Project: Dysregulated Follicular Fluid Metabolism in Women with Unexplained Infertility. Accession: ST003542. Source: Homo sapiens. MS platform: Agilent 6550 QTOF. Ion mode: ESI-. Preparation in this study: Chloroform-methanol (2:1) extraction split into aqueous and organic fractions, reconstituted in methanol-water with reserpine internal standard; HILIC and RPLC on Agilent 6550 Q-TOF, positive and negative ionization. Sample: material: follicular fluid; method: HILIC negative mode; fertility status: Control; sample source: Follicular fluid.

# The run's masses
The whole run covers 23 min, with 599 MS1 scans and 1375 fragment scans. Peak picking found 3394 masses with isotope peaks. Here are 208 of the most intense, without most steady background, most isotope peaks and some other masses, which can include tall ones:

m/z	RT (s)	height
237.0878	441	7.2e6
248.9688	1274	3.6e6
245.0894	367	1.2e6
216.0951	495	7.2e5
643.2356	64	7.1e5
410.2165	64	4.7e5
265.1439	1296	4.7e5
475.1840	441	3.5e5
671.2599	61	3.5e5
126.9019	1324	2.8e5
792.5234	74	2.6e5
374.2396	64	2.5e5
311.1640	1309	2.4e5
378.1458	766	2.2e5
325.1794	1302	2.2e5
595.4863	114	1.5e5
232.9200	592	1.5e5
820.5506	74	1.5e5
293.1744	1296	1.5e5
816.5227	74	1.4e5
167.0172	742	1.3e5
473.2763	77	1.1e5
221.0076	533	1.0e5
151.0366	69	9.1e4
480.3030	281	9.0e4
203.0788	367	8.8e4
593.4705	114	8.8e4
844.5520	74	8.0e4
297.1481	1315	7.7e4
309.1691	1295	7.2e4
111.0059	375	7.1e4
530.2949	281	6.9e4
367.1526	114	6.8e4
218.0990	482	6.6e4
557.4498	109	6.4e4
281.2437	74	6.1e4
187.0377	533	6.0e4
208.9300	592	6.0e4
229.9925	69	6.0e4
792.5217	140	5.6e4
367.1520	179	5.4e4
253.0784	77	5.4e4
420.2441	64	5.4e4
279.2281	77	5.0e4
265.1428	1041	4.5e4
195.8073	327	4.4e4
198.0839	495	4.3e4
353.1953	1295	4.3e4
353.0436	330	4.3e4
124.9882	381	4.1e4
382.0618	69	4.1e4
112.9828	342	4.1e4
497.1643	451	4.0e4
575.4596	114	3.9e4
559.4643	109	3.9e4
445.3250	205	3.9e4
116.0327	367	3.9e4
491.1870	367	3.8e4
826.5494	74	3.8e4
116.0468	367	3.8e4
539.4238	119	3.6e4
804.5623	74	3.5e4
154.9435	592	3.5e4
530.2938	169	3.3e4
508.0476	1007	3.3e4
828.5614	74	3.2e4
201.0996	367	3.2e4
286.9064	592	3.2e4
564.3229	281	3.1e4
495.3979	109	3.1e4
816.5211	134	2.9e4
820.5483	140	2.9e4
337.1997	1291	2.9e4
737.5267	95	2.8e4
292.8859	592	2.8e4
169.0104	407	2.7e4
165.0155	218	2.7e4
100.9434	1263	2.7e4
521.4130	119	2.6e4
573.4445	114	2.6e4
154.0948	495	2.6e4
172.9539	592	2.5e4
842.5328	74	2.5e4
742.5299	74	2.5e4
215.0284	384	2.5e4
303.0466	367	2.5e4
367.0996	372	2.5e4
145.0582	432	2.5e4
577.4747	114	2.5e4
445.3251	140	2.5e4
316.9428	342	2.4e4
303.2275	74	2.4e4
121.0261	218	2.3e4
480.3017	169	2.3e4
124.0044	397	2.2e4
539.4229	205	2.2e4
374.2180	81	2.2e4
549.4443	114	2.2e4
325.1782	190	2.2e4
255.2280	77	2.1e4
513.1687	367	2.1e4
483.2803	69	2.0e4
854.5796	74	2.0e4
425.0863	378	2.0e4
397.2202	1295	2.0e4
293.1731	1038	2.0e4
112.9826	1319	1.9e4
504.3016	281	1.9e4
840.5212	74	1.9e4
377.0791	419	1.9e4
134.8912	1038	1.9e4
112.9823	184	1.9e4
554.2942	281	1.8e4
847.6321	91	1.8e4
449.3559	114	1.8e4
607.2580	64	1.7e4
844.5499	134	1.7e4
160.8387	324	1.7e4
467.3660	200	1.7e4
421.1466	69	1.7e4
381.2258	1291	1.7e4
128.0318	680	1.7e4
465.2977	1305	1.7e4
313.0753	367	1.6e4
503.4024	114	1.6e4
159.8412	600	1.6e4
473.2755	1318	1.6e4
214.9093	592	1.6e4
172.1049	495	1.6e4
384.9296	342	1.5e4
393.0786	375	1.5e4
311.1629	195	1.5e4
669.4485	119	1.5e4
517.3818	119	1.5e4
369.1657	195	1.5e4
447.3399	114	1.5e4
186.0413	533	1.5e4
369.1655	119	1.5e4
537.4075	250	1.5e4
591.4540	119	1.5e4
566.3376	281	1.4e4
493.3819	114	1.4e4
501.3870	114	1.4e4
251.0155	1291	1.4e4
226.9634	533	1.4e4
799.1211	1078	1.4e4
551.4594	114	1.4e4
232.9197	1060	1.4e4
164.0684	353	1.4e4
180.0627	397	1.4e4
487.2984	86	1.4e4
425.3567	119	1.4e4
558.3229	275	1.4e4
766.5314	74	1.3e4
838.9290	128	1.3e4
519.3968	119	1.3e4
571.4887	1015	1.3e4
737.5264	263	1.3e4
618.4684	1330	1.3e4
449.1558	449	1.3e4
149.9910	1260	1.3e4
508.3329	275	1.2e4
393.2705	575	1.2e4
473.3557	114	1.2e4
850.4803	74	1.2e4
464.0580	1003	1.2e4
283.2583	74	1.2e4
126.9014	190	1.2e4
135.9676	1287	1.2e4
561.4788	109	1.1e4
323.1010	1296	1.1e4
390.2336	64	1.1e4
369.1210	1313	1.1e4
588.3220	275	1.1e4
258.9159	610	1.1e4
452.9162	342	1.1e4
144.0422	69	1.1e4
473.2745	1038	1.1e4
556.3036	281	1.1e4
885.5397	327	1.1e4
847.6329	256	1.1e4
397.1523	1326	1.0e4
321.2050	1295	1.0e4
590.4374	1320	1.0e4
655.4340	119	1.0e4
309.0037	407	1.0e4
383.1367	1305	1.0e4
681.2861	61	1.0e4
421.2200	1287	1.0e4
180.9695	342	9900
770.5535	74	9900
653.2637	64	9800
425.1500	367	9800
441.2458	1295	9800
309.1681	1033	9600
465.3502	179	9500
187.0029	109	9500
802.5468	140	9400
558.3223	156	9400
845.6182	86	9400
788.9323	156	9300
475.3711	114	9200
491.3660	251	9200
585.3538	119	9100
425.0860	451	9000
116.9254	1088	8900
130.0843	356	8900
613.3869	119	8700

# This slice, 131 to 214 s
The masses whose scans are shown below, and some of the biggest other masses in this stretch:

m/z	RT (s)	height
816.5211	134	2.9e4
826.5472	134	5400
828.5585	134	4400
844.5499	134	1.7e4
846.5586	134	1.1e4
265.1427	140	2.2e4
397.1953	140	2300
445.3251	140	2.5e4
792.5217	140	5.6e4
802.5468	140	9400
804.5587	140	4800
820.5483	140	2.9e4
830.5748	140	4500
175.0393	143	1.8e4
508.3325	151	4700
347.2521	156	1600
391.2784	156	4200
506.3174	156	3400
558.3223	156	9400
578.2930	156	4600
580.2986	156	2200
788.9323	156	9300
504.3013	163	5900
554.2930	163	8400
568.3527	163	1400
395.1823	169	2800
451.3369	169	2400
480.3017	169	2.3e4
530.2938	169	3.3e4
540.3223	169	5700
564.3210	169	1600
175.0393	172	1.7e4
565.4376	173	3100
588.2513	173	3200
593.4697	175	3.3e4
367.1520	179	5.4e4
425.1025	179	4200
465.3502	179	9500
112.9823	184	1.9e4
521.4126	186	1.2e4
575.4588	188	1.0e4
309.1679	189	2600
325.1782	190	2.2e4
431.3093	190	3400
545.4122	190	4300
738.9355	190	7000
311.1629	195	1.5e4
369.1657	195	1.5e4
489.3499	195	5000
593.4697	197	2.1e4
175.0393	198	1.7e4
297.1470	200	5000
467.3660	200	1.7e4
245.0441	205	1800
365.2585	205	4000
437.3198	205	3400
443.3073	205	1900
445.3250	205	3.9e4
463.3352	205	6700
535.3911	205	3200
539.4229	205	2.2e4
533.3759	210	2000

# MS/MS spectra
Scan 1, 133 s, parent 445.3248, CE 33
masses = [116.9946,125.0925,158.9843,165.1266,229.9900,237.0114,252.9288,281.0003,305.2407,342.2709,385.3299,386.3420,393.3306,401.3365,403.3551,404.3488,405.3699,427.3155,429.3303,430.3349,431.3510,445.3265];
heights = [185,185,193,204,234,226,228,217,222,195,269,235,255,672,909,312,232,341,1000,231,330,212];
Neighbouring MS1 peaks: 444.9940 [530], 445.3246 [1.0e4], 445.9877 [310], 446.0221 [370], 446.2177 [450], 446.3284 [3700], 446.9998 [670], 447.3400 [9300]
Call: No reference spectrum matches. No confident formula. Mass differences fit H2O to 427.3155, CO2 to 401.3365.

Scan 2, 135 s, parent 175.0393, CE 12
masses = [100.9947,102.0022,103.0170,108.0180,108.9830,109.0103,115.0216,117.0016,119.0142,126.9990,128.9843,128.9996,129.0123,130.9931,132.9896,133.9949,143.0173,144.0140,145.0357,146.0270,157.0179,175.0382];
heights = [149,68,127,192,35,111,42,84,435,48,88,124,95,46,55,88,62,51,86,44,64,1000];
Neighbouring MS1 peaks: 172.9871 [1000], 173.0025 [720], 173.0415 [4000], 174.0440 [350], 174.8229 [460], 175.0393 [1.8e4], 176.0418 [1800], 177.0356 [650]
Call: Tentative composition C10H7O3-. A better scan would help confirm this.

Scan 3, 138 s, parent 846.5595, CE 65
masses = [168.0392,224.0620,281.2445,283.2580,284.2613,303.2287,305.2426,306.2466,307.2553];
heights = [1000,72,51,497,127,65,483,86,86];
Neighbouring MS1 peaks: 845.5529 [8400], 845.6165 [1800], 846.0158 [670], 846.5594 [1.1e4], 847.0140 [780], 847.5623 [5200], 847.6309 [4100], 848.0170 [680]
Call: Tentative composition C48H81NO9P-.

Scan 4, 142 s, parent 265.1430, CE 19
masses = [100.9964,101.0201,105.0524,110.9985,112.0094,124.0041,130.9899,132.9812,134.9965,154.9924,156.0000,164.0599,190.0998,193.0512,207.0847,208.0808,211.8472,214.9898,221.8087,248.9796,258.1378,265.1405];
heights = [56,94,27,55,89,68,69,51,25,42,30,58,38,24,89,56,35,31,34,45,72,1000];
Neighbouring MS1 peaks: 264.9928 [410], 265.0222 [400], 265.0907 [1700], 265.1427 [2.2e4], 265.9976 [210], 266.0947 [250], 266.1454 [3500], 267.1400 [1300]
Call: Tentative composition C15H21O4-.

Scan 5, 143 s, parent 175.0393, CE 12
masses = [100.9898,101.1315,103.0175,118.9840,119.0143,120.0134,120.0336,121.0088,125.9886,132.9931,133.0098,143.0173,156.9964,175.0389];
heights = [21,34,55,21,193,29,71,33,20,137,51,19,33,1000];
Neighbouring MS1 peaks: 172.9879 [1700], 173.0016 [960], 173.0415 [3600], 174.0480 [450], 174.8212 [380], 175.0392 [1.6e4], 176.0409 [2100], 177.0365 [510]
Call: Tentative composition C10H7O3-. A better scan would help confirm this.

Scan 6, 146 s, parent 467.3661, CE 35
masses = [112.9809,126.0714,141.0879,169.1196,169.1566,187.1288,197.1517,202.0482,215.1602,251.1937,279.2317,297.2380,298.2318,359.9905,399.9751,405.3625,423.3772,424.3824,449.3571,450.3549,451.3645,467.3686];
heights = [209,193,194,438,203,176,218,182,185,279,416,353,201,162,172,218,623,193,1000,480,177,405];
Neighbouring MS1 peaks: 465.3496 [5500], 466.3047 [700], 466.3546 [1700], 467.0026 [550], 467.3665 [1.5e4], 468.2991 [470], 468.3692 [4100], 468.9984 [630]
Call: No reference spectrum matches. No confident formula. Mass differences fit H2O to 449.3571, CO2 to 423.3772.

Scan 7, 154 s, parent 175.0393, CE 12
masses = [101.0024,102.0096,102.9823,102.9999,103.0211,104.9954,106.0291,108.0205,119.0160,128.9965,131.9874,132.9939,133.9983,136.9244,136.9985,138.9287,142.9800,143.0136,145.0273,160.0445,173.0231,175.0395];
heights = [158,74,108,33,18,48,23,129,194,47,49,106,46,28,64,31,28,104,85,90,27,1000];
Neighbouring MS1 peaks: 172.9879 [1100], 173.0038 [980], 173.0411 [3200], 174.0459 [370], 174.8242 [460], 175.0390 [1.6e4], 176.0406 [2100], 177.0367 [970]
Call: Tentative composition C10H7O3-. A better scan would help confirm this.

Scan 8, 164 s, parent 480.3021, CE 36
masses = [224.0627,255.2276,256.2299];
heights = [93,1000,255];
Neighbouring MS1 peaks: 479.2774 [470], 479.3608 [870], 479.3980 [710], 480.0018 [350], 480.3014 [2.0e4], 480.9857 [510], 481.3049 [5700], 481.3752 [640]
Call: Tentative composition C23H47NO7P-. Some main peaks are unassigned, so the spectrum may be mixed.

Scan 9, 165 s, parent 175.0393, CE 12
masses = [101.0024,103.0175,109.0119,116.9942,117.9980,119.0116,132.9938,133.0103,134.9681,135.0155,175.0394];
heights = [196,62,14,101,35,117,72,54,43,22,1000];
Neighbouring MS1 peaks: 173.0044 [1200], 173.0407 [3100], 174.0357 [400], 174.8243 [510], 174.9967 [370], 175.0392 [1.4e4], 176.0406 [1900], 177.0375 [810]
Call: Tentative composition C10H7O3-. A better scan would help confirm this.

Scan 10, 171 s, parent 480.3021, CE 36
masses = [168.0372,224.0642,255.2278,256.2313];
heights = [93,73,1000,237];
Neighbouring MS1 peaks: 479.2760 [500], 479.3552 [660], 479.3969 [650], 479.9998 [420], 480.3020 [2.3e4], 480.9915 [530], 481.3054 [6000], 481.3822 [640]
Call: Tentative composition C23H47NO7P-. Some main peaks are unassigned, so the spectrum may be mixed.

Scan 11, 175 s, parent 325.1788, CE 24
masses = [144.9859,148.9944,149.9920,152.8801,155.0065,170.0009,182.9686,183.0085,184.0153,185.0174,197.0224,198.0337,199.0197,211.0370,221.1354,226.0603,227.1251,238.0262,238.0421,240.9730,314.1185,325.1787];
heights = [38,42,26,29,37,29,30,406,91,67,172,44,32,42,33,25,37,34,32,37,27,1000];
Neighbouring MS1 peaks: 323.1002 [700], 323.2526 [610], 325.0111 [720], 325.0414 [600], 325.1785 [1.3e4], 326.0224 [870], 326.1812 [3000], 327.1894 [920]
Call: Tentative composition C21H25O3-.

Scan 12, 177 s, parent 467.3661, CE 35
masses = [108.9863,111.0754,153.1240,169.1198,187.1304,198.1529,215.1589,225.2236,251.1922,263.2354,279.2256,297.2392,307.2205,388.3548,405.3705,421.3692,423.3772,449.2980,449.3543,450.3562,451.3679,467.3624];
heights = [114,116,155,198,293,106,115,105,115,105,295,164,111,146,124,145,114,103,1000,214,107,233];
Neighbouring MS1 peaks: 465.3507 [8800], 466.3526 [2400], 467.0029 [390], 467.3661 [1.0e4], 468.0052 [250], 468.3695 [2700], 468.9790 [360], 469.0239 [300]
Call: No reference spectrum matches. No confident formula. Mass differences fit H2O to 449.3543, CO2 to 423.3772.

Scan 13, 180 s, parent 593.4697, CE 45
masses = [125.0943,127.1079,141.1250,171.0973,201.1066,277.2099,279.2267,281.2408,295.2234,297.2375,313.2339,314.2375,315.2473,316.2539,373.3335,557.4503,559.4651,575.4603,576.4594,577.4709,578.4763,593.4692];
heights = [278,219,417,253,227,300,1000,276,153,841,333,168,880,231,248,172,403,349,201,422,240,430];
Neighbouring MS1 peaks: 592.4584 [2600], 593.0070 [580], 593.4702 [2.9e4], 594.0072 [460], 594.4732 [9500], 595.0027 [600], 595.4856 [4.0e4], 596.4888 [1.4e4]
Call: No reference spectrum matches. No confident formula. Mass differences fit H2O to 575.4603, 2 H2O to 557.4503.

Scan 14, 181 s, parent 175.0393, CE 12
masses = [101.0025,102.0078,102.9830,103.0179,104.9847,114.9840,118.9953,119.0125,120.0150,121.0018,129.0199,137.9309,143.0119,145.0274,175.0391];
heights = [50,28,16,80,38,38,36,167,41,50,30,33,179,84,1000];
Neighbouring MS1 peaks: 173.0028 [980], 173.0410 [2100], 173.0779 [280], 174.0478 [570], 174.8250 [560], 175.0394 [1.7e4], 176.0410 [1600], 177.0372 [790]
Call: Tentative composition C10H7O3-. Confidence 0.87.
Peaks:
  145.0274 = C9H5O2- loss of CH2O
  175.0391 = C10H7O3- (precursor)

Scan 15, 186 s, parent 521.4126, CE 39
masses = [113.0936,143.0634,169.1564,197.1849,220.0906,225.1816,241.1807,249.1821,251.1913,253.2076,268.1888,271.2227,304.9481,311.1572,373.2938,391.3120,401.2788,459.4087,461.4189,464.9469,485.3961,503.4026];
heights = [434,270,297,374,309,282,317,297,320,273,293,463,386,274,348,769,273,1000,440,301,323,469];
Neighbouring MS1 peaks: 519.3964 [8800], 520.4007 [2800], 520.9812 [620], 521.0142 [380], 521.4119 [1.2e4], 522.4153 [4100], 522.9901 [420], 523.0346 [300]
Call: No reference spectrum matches. No confident formula. Mass differences fit H2O to 503.4026.

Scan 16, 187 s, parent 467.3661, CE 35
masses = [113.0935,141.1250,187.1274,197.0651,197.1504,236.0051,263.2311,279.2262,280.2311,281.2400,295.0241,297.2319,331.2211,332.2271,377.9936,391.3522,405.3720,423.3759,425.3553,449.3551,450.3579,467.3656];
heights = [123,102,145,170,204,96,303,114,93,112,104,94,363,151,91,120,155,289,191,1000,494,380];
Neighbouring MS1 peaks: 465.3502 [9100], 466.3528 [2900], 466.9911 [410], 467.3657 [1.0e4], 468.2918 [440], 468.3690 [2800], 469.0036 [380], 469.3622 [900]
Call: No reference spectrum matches. No confident formula. Mass differences fit H2O to 449.3551, C2H2O to 425.3553, CO2 to 423.3759.

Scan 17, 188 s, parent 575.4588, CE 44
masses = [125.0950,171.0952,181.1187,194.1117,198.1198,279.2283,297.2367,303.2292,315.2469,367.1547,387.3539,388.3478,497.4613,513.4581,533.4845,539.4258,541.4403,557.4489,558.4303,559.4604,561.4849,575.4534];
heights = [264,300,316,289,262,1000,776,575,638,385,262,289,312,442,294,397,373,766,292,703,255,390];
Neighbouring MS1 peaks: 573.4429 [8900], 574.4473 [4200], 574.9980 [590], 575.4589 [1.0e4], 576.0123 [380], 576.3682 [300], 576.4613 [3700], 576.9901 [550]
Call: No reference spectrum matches. No confident formula. Mass differences fit NH3 to 558.4303, H2O to 557.4489.

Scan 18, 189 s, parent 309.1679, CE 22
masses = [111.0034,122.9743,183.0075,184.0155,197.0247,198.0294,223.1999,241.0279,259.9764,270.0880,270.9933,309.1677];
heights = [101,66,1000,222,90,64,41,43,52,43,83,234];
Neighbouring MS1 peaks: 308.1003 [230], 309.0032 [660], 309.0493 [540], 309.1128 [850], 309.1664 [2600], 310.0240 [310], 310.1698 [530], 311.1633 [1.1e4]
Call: The ion is C17H25O5-. Some main peaks are unassigned, so the spectrum may be mixed.

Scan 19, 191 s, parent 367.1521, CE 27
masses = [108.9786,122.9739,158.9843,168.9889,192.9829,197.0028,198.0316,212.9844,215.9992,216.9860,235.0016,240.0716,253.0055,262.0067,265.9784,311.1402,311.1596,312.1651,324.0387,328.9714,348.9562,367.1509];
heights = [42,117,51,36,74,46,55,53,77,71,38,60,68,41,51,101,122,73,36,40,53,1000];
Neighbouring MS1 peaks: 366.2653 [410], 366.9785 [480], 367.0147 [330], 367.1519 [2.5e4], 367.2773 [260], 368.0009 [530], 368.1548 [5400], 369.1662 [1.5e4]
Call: Tentative composition C22H23O5-.

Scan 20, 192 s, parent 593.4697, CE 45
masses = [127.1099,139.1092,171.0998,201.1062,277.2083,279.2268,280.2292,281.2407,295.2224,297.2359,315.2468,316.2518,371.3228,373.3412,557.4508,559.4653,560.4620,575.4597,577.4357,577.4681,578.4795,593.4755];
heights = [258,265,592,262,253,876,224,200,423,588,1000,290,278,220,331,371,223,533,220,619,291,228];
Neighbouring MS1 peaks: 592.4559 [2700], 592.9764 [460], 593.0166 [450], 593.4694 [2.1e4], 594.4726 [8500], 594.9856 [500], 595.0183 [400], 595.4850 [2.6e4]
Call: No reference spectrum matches. No confident formula. Mass differences fit H2O to 575.4597.

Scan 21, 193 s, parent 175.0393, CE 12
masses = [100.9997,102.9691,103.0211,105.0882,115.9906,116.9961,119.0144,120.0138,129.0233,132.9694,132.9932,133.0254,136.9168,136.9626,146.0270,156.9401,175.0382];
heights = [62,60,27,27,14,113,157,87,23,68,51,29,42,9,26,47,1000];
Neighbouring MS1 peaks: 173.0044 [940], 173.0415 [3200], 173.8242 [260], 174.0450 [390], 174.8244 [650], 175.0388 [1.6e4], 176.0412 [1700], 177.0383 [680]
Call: Tentative composition C10H7O3-. A better scan would help confirm this.

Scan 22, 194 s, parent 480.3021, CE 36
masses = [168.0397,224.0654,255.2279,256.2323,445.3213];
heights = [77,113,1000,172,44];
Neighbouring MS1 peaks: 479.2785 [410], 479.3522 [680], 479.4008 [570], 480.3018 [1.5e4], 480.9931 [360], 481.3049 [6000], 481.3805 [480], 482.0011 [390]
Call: Tentative composition C30H43NO2P-. May be an in-source fragment. Some main peaks are unassigned, so the spectrum may be mixed.

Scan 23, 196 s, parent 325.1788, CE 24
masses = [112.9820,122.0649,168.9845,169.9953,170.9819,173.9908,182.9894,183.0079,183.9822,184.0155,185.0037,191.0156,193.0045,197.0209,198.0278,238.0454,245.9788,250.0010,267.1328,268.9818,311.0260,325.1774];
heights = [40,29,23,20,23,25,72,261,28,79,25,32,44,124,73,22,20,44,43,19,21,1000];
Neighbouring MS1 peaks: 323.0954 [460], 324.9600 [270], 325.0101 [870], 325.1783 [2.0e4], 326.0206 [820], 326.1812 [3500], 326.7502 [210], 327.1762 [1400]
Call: Tentative composition C21H25O3-.

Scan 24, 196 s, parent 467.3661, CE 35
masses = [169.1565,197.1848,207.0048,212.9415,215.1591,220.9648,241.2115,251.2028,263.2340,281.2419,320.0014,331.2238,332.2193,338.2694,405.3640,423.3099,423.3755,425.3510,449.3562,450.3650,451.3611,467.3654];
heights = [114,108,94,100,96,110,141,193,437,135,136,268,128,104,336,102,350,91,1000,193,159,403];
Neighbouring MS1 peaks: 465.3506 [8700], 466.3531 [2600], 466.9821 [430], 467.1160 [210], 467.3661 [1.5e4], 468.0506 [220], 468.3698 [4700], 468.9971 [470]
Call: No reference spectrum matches. No confident formula. Mass differences fit H2O to 449.3562, CO2 to 423.3755.

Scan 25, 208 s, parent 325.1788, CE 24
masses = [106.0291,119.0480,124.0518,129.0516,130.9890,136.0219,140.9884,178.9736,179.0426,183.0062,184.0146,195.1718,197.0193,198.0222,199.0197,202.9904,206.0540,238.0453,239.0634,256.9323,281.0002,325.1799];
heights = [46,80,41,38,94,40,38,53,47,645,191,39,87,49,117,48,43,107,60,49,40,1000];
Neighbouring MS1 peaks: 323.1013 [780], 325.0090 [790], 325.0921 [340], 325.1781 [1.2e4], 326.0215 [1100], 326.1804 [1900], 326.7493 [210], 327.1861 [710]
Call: Tentative composition C21H25O3-. Confidence 0.54.

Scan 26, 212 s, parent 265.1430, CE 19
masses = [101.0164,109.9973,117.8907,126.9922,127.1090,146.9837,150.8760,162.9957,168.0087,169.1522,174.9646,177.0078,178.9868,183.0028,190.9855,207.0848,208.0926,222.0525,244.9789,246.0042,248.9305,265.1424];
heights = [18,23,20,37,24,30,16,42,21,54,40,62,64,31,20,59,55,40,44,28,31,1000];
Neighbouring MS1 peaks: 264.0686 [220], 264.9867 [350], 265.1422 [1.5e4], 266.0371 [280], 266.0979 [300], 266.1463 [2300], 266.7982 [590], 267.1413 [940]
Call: Tentative composition C15H21O4-.

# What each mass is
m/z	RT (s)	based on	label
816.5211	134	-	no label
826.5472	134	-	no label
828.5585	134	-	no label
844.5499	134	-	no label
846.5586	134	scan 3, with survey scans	probably an isotope peak of 844.5499, and not the ion that its scan alone suggests
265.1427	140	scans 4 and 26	tentatively C15H21O4-
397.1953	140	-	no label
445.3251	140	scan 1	no label
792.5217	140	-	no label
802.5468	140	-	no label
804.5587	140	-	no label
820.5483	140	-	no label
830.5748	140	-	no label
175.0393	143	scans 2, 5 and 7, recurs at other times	tentatively C10H7O3- (perhaps background, or a peak's tail)
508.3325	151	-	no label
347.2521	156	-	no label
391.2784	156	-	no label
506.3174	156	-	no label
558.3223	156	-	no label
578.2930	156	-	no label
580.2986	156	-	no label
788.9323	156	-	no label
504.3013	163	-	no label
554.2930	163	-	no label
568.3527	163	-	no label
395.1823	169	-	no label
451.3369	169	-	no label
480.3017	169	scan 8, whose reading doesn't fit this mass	no label
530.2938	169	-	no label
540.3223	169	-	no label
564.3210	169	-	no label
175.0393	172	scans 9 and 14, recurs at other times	tentatively C10H7O3- (perhaps background, or a peak's tail)
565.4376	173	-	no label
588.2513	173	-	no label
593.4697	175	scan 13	no label
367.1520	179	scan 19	tentatively C22H23O5-
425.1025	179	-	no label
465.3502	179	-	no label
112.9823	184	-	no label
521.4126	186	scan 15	no label
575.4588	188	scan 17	no label
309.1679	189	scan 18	probably C17H25O5- (the spectrum may be mixed)
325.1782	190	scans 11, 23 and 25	tentatively C21H25O3-
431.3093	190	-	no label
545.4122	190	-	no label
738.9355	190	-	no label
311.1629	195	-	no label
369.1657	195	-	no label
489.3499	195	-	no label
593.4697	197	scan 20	no label
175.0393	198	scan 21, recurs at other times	tentatively C10H7O3- (perhaps background, or a peak's tail)
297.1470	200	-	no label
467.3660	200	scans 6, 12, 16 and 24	no label
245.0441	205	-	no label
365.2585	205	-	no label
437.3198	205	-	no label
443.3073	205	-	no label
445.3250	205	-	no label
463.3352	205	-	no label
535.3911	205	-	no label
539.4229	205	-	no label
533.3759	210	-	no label